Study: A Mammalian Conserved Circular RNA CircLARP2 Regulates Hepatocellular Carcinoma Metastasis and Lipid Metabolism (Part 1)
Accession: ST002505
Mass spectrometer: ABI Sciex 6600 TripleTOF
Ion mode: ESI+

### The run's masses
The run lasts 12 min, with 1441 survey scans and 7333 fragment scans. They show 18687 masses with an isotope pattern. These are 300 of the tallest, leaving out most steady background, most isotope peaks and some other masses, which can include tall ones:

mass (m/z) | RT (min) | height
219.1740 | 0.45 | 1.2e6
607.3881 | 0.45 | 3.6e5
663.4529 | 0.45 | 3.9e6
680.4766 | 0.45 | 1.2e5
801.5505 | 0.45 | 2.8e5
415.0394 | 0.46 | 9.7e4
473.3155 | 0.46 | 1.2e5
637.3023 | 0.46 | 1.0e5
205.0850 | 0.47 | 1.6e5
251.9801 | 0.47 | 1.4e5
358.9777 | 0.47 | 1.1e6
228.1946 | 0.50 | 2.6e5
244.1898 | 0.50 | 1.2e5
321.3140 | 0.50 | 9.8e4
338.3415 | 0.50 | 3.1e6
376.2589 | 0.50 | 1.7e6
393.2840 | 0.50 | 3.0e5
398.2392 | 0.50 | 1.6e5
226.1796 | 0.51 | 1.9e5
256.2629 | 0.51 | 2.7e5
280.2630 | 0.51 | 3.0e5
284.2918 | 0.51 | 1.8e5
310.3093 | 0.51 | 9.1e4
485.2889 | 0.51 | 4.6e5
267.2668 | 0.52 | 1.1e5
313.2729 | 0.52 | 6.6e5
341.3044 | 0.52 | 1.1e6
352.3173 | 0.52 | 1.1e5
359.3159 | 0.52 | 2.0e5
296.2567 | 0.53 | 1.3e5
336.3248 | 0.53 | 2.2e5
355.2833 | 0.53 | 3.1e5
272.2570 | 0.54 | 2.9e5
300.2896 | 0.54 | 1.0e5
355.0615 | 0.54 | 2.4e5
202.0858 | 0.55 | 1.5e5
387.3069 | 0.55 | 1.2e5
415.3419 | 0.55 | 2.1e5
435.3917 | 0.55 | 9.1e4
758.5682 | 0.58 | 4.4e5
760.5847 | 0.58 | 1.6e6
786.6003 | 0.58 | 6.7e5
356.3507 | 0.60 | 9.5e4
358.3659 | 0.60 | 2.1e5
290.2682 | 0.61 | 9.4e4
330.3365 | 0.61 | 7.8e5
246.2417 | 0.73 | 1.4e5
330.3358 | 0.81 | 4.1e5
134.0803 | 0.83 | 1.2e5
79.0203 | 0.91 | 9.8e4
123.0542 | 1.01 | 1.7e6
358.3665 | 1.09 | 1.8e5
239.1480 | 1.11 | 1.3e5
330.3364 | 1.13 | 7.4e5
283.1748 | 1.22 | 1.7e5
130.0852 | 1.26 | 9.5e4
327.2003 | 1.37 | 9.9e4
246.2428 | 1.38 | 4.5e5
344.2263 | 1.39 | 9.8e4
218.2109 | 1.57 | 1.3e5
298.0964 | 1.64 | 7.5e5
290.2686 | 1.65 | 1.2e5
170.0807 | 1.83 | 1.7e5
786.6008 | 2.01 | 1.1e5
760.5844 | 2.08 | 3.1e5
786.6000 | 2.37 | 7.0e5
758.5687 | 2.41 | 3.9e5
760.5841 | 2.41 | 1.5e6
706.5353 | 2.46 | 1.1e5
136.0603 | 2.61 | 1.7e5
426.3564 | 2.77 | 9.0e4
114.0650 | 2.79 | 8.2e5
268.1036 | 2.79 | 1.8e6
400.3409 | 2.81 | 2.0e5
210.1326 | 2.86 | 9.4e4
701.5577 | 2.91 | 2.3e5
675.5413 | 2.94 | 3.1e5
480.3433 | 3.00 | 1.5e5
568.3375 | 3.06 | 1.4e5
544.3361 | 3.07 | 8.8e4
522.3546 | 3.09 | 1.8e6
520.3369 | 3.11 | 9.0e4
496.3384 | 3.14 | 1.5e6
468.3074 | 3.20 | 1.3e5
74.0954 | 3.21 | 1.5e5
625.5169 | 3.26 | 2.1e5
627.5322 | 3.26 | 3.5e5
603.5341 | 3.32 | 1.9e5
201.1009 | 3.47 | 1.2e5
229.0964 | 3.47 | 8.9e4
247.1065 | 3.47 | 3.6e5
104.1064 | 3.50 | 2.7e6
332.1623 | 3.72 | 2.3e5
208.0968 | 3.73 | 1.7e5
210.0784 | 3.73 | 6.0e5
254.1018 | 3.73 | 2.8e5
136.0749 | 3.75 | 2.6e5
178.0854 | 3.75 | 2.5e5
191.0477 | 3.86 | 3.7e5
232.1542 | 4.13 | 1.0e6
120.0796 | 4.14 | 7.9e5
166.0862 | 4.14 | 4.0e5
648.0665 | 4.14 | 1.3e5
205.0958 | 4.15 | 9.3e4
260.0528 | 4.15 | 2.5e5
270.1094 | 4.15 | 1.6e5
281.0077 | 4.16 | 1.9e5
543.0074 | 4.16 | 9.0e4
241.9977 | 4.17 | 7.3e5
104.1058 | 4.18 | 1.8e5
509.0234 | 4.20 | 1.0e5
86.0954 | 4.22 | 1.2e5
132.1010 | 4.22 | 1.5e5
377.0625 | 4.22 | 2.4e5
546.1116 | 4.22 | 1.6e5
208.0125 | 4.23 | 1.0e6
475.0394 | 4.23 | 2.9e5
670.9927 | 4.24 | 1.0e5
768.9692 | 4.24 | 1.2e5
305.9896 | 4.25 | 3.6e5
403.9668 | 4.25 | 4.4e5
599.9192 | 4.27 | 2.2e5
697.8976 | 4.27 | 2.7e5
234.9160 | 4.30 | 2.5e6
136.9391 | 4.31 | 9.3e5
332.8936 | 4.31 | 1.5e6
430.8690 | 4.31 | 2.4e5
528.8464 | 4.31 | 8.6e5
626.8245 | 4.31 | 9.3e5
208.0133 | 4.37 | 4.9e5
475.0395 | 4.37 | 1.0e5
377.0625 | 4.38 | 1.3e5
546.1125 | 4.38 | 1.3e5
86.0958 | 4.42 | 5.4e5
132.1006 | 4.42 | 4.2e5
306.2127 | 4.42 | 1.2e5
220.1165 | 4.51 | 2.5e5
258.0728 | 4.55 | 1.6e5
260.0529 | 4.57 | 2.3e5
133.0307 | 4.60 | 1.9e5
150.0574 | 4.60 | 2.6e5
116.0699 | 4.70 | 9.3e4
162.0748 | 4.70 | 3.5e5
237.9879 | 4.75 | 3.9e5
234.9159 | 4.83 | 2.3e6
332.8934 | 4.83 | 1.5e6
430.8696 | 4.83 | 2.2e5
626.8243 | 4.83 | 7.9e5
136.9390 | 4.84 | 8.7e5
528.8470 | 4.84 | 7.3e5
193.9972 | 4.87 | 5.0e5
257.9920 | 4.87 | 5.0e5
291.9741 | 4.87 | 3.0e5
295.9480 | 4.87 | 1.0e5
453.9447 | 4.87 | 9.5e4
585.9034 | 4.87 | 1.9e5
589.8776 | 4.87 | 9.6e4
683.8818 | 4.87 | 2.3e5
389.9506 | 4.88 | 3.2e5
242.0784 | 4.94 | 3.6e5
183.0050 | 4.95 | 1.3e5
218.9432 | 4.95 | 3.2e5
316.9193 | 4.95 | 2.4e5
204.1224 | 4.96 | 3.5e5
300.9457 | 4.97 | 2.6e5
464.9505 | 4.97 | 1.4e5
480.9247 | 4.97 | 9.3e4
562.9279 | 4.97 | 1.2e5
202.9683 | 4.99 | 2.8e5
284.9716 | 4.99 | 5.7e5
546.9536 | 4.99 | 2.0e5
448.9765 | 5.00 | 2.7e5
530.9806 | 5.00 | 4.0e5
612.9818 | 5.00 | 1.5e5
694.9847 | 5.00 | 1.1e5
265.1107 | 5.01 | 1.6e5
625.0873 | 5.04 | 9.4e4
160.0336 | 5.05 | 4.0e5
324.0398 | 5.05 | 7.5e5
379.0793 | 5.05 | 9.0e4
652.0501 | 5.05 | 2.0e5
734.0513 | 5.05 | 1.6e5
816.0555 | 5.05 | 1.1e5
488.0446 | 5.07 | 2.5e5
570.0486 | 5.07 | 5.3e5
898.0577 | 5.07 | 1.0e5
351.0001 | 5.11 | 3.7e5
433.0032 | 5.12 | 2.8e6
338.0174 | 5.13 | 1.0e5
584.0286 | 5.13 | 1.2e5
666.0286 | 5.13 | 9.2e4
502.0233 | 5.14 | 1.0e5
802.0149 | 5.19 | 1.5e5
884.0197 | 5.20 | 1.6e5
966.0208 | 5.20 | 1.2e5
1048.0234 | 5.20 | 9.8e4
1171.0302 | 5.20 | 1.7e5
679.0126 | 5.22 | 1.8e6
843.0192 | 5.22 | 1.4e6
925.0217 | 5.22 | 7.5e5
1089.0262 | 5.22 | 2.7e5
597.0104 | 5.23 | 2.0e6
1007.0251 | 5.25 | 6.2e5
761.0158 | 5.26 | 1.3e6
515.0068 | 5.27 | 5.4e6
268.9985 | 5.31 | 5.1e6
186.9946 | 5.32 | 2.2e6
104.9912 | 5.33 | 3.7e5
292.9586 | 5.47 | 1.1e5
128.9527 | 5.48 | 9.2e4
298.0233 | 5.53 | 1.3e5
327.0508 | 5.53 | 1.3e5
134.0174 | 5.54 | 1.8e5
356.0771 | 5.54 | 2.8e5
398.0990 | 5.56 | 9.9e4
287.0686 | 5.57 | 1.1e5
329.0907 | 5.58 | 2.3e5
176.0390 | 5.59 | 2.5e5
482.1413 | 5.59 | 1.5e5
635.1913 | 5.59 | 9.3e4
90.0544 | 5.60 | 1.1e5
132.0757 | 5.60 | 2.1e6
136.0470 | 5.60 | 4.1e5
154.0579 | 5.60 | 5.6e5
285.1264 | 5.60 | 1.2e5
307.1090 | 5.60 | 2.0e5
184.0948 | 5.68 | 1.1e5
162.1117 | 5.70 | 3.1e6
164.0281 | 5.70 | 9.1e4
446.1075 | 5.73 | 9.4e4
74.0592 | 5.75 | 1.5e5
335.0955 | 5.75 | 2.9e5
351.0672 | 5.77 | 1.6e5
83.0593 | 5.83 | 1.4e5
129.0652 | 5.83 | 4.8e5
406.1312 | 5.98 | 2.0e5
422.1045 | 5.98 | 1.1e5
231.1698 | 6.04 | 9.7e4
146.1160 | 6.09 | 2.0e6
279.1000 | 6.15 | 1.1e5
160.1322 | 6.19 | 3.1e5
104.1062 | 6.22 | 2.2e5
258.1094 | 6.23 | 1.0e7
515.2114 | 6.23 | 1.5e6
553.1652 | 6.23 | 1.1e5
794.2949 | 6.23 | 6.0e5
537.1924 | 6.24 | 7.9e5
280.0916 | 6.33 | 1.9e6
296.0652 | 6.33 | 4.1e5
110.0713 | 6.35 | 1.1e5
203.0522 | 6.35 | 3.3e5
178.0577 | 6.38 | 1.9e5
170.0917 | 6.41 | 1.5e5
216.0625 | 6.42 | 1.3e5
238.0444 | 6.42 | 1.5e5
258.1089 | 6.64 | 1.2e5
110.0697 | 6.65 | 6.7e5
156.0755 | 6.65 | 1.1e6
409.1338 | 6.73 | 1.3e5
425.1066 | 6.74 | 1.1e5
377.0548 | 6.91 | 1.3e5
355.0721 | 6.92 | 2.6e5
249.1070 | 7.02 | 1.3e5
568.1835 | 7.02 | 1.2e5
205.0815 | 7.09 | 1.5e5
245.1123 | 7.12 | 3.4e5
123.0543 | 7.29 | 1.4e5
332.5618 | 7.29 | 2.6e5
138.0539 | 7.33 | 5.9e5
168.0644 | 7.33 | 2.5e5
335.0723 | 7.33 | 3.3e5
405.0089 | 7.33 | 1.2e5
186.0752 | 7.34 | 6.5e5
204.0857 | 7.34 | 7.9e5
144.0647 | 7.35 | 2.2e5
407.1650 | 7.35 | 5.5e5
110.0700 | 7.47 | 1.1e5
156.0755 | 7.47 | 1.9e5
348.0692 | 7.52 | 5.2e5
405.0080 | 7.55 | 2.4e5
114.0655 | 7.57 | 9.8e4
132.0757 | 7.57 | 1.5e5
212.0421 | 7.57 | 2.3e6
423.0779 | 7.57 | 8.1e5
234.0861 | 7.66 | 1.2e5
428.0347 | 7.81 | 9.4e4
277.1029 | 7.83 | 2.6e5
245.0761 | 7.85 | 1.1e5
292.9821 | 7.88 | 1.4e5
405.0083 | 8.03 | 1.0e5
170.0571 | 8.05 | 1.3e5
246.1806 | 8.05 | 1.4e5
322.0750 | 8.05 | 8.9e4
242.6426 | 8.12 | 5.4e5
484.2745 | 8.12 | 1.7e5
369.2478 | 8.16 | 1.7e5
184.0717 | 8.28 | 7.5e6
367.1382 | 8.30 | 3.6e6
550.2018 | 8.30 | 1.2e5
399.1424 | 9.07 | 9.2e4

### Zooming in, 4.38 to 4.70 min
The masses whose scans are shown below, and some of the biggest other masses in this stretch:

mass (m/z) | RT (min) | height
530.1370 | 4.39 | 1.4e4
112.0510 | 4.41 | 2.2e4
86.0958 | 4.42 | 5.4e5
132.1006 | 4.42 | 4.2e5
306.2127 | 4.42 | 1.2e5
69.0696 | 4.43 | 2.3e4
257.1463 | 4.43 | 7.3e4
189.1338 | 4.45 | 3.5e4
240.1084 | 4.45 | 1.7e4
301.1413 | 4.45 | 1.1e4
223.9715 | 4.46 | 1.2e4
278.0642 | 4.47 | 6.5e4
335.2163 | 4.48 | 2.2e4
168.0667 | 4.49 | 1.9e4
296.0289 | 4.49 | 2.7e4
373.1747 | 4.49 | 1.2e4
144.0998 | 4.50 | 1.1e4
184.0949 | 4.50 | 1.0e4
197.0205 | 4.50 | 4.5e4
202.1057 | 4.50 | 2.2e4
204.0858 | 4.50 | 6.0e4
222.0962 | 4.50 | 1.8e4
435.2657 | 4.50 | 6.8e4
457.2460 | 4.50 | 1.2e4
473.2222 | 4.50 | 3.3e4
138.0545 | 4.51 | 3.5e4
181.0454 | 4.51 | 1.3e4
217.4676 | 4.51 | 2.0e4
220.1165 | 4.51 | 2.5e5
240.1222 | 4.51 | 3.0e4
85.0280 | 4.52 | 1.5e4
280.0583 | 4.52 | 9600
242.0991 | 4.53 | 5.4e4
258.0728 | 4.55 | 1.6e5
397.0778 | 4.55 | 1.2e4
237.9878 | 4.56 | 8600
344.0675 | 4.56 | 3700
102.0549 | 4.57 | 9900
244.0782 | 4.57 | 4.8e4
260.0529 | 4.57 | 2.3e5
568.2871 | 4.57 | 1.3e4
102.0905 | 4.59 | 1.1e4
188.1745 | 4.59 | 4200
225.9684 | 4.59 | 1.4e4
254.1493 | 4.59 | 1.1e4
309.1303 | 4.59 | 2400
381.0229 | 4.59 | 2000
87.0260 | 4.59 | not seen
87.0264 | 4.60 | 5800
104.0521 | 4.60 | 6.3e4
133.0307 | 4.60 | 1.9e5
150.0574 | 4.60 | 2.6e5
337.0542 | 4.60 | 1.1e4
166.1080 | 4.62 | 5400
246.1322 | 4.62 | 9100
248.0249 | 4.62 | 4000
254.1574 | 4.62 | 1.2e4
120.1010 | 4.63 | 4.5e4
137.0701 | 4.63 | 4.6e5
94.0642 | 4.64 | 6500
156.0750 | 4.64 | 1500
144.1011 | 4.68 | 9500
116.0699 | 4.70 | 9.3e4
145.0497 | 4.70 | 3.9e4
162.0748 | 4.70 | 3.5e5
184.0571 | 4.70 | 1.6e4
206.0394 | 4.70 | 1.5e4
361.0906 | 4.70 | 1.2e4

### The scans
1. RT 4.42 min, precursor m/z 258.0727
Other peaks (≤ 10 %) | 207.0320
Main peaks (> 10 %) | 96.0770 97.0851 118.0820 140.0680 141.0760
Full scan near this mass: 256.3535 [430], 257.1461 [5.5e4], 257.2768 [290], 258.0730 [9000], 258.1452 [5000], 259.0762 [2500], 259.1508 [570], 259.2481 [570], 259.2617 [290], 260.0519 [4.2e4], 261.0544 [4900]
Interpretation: Fragments with one fitting formula: 141.0760 C5H9N4O+. Formula candidates: C12H13NNaO4+, score 0.08. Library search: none.

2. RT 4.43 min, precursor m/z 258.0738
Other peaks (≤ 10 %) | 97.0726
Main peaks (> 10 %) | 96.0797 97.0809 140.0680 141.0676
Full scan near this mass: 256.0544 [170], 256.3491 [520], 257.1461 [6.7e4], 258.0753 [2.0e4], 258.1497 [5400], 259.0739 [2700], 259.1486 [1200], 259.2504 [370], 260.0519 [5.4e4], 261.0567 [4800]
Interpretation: Composition C9H17KNO5+; not identified further. This ion alone may not settle the call. Some main peaks are unassigned, so the spectrum may be mixed.

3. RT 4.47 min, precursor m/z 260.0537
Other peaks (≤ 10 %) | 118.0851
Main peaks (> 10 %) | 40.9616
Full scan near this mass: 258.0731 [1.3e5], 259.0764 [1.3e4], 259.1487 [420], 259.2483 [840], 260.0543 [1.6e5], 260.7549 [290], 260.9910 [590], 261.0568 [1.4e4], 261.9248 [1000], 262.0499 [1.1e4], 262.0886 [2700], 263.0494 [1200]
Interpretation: Tentative composition C8H15KNO6+. This ion alone may not settle the call. Some main peaks are unassigned, so the spectrum may be mixed.

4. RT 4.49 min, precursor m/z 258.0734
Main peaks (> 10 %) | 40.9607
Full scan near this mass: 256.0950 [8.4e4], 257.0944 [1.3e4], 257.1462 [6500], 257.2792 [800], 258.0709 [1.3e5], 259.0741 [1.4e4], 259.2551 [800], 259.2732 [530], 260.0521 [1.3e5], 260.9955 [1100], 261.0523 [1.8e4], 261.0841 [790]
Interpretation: Composition C9H17KNO5+; not identified further. This ion alone may not settle the call. Some main peaks are unassigned, so the spectrum may be mixed.

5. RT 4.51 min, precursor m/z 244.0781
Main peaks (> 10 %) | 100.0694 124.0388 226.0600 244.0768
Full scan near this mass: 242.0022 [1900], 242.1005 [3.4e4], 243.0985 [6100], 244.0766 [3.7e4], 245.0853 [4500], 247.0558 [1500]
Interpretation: Composition C8H15NNaO6+; not identified further. This ion alone may not settle the call.

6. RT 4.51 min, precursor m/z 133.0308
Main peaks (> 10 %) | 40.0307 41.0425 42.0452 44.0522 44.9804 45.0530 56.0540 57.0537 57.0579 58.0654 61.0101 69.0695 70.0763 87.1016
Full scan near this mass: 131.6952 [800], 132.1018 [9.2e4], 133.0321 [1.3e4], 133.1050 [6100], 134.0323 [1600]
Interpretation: Composition C5H9O2S+; not identified further. This scan alone may not settle the call. Some main peaks are unassigned, so the spectrum may be mixed.

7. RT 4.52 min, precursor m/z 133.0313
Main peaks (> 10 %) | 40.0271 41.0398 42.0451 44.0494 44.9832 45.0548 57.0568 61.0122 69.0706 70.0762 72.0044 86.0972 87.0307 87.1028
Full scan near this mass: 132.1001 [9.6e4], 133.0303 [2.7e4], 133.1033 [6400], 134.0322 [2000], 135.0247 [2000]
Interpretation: Fragments with one fitting formula: 69.0706 C5H9+, 41.0398 C3H5+. No formula scored well. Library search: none.

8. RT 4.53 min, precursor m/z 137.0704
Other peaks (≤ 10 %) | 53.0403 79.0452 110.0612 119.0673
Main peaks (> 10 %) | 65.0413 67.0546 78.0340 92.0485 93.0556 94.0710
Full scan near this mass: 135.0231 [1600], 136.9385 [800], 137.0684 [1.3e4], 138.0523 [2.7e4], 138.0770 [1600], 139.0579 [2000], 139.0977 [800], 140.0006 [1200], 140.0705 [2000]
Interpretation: Composition C7H9N2O+; not identified further.

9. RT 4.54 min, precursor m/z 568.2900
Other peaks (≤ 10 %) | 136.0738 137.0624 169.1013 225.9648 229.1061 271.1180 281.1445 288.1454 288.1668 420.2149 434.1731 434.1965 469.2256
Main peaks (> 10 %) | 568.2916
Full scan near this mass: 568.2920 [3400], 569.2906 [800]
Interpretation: Fragments with one fitting formula: 169.1013 C13H13+. No formula scored well. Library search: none.

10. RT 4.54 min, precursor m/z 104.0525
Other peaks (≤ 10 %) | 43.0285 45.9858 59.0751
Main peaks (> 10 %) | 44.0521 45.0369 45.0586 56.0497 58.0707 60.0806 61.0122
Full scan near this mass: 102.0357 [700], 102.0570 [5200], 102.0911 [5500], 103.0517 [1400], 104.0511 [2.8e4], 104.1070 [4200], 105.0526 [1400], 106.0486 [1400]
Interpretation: Composition C4H10NS+; not identified further. This scan alone may not settle the call. Some main peaks are unassigned, so the spectrum may be mixed.

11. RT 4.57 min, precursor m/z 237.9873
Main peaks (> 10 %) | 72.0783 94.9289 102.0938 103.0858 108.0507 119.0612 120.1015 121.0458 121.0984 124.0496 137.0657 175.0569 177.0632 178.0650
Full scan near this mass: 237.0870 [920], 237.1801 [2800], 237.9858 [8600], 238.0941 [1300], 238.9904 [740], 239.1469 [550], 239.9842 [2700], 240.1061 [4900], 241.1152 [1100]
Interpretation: Reads as inorganic or metal-containing ion. This scan alone may not settle the call.

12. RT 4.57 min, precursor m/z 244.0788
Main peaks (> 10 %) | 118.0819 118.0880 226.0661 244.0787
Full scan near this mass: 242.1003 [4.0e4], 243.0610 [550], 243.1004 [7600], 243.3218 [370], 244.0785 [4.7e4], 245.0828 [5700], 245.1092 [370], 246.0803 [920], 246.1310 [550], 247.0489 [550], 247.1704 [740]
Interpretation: Composition C8H15NNaO6+; not identified further. This ion alone may not settle the call. Some main peaks are unassigned, so the spectrum may be mixed.

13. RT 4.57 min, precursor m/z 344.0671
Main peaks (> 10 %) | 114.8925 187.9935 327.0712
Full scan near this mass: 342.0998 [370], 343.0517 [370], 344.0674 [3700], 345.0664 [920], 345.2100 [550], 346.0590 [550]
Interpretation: Tentative composition C11H19KN3O5S+. This ion alone may not settle the call.

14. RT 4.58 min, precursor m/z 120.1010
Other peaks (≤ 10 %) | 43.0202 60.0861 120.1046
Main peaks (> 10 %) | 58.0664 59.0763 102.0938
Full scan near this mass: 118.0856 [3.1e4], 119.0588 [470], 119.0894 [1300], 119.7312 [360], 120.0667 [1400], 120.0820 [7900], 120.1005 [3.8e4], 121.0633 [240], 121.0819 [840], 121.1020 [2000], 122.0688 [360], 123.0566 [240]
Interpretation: Composition C5H14NO2+; not identified further. This scan alone may not settle the call.

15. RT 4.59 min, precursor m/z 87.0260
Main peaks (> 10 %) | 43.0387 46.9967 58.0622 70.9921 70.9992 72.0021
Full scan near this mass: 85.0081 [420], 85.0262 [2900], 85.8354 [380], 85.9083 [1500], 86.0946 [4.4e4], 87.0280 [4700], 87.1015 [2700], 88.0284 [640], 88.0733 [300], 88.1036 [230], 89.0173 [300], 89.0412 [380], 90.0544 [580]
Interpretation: Tentative composition C4H7S+. May be an in-source fragment. Some main peaks are unassigned, so the spectrum may be mixed.

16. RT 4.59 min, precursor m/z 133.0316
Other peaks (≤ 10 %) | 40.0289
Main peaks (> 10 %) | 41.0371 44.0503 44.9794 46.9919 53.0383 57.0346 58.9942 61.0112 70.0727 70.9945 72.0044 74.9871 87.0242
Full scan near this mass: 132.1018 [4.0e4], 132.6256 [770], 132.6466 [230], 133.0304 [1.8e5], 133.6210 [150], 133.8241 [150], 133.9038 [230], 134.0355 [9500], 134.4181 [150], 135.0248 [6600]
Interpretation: Likely formula C5H8O2S ([M+H]+, ion C5H9O2S+).
Fragment ions:
70.9945 C3H3S+ (loss of C2H6O2)
61.0112 C2H5S+ (loss of C3H4O2)
58.9942 C2H3S+ (loss of C3H6O2)
57.0346 C3H5O+ (loss of C2H4OS)
53.0383 C4H5+ (loss of CH4O2S)
44.9794 CHS+ (loss of C4H8O2)
41.0371 C3H5+ (loss of C2H4O2S)

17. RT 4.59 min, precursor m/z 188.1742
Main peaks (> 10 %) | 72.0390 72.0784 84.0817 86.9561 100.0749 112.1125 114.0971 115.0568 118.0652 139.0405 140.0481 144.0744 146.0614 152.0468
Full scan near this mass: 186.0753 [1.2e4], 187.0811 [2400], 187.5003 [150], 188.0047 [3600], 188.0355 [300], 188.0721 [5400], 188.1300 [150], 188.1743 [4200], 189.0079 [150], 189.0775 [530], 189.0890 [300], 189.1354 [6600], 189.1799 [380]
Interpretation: Tentative composition C9H22N3O+. This scan alone may not settle the call. Some main peaks are unassigned, so the spectrum may be mixed. The spectrum may be mixed.

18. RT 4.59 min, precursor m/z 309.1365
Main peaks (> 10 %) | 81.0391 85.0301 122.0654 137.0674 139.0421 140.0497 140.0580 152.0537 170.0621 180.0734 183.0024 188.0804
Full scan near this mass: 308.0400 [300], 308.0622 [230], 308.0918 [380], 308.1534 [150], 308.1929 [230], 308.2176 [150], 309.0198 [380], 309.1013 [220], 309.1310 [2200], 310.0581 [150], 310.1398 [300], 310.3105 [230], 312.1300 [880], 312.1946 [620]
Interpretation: [M]+ of C14H21N4O2S, probably Cc1ncc(C[n+]2c(CCO)sc(CCO)c2C)c(N)n1. This scan alone may not settle the call.
Fragment ions:
188.0804 C10H10N3O+ (loss of C4H11NOS)
152.0537 C8H10NS+ (loss of C6H11N3O2)
Candidates for C14H21N4O2S [M]+, with the chance of each:
Cc1ncc(C[n+]2c(CCO)sc(CCO)c2C)c(N)n1 (70%)
none of these (30%)

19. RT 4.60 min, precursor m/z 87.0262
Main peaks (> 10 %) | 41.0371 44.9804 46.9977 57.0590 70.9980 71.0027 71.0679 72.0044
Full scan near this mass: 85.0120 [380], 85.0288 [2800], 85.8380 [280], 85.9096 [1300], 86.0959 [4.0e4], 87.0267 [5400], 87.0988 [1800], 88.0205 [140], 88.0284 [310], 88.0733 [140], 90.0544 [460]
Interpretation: Tentative composition C4H7S+. May be an in-source fragment. Some main peaks are unassigned, so the spectrum may be mixed.

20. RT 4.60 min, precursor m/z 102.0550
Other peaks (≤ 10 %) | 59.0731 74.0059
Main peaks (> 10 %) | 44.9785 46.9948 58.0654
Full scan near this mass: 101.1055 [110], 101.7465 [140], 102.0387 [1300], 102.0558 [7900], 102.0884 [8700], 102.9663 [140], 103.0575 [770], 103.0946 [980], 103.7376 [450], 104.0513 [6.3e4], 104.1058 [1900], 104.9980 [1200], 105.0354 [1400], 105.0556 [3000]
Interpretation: Composition C4H8NO2+; not identified further. This ion alone may not settle the call.
Fragment ions:
58.0654 C3H8N+ (loss of CO2)

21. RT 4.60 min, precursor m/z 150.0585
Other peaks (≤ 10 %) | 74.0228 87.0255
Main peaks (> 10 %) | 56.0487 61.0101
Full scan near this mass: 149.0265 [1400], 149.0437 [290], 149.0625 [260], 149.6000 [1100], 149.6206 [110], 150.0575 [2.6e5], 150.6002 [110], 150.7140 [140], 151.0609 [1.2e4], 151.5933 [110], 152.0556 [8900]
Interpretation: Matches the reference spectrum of Methionine. Formula C5H11NO2S, ion [M+H]+, structure CSCCC(N)C(=O)O.
Fragment ions:
87.0255 C4H7S+ (loss of CH5NO2)
74.0228 C2H4NO2+ (loss of C3H8S)
61.0101 C2H5S+ (loss of C3H7NO2)
56.0487 C3H6N+ (loss of C2H6O2S)

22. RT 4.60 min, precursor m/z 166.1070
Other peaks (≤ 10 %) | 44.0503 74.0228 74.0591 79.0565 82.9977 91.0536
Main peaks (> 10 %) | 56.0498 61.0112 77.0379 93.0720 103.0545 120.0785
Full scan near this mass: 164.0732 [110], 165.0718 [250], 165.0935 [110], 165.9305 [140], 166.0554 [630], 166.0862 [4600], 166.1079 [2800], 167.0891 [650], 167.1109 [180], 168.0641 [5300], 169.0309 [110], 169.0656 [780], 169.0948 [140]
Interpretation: Fragments with one fitting formula: 74.0591 C3H8NO+, 44.0503 C2H6N+. No formula scored well. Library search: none. The spectrum may be mixed.

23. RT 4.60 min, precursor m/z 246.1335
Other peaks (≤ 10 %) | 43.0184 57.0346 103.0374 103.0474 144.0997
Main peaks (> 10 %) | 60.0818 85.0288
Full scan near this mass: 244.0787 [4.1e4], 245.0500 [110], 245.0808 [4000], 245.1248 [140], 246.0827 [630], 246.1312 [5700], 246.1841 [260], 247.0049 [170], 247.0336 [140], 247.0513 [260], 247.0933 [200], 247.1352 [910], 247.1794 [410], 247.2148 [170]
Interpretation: CAR 4:1;O, C11H19NO5, [M+H]+; acylcarnitine by its class-specific fragments.
Fragment ions:
85.0288 C4H5O2+ (loss of C7H15NO3)
60.0818 C3H10N+ (loss of C8H10O5)
57.0346 C3H5O+ (loss of C8H15NO4)
43.0184 C2H3O+

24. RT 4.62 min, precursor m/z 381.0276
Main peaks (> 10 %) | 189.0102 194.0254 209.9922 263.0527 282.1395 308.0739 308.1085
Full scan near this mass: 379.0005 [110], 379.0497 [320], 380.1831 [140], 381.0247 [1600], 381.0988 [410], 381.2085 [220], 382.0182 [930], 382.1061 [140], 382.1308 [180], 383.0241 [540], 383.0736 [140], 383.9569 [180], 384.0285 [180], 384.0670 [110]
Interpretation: Formula candidates: C11H8F3N4O8+, score 0.08. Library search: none.

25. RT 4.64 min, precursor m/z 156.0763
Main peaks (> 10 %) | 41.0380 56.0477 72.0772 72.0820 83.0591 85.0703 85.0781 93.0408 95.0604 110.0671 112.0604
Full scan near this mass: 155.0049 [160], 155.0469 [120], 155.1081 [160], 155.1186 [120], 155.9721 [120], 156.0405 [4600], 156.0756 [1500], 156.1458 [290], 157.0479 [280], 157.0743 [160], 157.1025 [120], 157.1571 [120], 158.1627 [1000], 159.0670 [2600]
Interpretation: Composition C6H10N3O2+; not identified further. This scan alone may not settle the call. The spectrum may be mixed.

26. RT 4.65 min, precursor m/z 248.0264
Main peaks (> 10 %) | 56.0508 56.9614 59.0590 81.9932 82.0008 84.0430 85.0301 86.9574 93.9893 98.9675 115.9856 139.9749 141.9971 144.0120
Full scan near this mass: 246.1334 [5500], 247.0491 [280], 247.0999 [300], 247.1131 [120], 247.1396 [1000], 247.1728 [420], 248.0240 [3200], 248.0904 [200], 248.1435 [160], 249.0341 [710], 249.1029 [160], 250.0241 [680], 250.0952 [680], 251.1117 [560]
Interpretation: Mass differences fit C5H8O4 to 115.9856. No formula scored well. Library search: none.

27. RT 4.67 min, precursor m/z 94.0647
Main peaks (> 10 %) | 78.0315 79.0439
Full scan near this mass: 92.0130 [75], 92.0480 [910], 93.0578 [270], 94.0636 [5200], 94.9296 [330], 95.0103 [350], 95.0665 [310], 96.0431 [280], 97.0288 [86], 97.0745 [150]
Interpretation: Composition C6H8N+; not identified further. This scan alone may not settle the call. Some main peaks are unassigned, so the spectrum may be mixed.

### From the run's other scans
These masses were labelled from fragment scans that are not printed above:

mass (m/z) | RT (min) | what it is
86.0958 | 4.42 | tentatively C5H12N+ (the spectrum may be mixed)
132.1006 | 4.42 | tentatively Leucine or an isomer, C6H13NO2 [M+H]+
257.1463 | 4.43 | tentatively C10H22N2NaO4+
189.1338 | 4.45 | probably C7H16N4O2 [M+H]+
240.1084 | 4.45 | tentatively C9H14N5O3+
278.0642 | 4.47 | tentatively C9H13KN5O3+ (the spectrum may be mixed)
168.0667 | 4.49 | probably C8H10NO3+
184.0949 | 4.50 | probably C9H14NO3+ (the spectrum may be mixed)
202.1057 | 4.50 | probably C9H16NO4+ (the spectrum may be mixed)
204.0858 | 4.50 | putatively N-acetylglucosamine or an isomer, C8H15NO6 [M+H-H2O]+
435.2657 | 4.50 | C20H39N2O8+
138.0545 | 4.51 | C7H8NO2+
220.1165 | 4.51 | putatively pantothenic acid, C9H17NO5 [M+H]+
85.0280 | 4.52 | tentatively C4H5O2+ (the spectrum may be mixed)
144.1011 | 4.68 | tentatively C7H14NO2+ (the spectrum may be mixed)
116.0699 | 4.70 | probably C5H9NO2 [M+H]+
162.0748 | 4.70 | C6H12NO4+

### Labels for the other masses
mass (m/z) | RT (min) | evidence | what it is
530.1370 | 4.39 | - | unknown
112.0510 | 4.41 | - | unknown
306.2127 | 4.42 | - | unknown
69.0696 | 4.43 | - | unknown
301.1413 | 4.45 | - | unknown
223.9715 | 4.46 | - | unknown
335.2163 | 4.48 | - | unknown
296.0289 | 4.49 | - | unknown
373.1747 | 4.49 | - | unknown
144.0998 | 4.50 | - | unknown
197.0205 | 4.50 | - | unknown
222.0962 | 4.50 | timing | probably [M+H]+ of the molecule that gives 204.0858 (putatively N-acetylglucosamine or an isomer)
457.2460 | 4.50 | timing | probably [M+Na]+ of the molecule that gives 435.2657 (C20H38N2O8)
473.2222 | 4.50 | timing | probably [M+K]+ of the molecule that gives 435.2657 (C20H38N2O8)
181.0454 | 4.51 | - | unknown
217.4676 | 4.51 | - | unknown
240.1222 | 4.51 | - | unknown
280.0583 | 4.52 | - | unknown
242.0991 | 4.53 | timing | probably [M+Na]+ of the molecule that gives 220.1165 (putatively pantothenic acid)
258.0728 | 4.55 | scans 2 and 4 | probably C9H17KNO5+ (the spectrum may be mixed)
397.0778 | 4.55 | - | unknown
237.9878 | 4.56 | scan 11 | probably an inorganic or metal-containing ion
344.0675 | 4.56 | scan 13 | tentatively C11H19KN3O5S+
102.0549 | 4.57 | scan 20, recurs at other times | probably C4H8NO2+ (perhaps background, or a peak's tail)
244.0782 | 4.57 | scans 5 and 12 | probably C8H15NNaO6+
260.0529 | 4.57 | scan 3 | tentatively C8H15KNO6+ (the spectrum may be mixed)
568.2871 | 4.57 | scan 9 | unknown
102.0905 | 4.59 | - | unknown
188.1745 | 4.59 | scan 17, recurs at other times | tentatively C9H22N3O+ (the spectrum may be mixed) (perhaps background, or a peak's tail)
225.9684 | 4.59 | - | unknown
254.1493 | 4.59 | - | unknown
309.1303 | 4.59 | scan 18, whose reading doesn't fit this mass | unknown
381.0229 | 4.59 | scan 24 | unknown
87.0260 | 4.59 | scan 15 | tentatively C4H7S+ (the spectrum may be mixed) (not in the survey scan, so doubtful)
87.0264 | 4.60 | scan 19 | tentatively C4H7S+ (the spectrum may be mixed)
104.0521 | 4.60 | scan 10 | probably C4H10NS+ (the spectrum may be mixed)
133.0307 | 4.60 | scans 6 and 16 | probably C5H8O2S [M+H]+
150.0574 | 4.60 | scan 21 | putatively Methionine, C5H11NO2S [M+H]+
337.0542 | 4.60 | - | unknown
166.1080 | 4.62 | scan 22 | unknown
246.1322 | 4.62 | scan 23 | CAR 4:1;O, C11H19NO5 [M+H]+
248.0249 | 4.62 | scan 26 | unknown
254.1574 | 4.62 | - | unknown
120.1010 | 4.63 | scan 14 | probably C5H14NO2+
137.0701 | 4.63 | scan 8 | probably C7H9N2O+
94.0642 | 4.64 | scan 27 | probably C6H8N+ (the spectrum may be mixed)
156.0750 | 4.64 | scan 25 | probably C6H10N3O2+ (the spectrum may be mixed)
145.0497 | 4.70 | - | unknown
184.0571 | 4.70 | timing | probably [M+Na]+ of the molecule that gives 162.0748 (C6H11NO4)
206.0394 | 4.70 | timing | probably [M+2Na-H]+ of the molecule that gives 162.0748 (C6H11NO4)
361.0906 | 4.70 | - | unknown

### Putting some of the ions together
- At 4.50 min, 2 masses probably come from one molecule, putatively N-acetylglucosamine or an isomer (C8H15NO6): 204.0858 [M+H-H2O]+ and 222.0962 [M+H]+.
- At 4.50 min, 3 masses probably come from one molecule, C20H38N2O8: 435.2657 [M+H]+, 457.2460 [M+Na]+ and 473.2222 [M+K]+.
- At 4.51 min, 2 masses probably come from one molecule, putatively pantothenic acid (C9H17NO5): 220.1165 [M+H]+ and 242.0991 [M+Na]+.
- At 4.70 min, 3 masses probably come from one molecule, C6H11NO4: 162.0748 [M+H]+, 184.0571 [M+Na]+ and 206.0394 [M+2Na-H]+.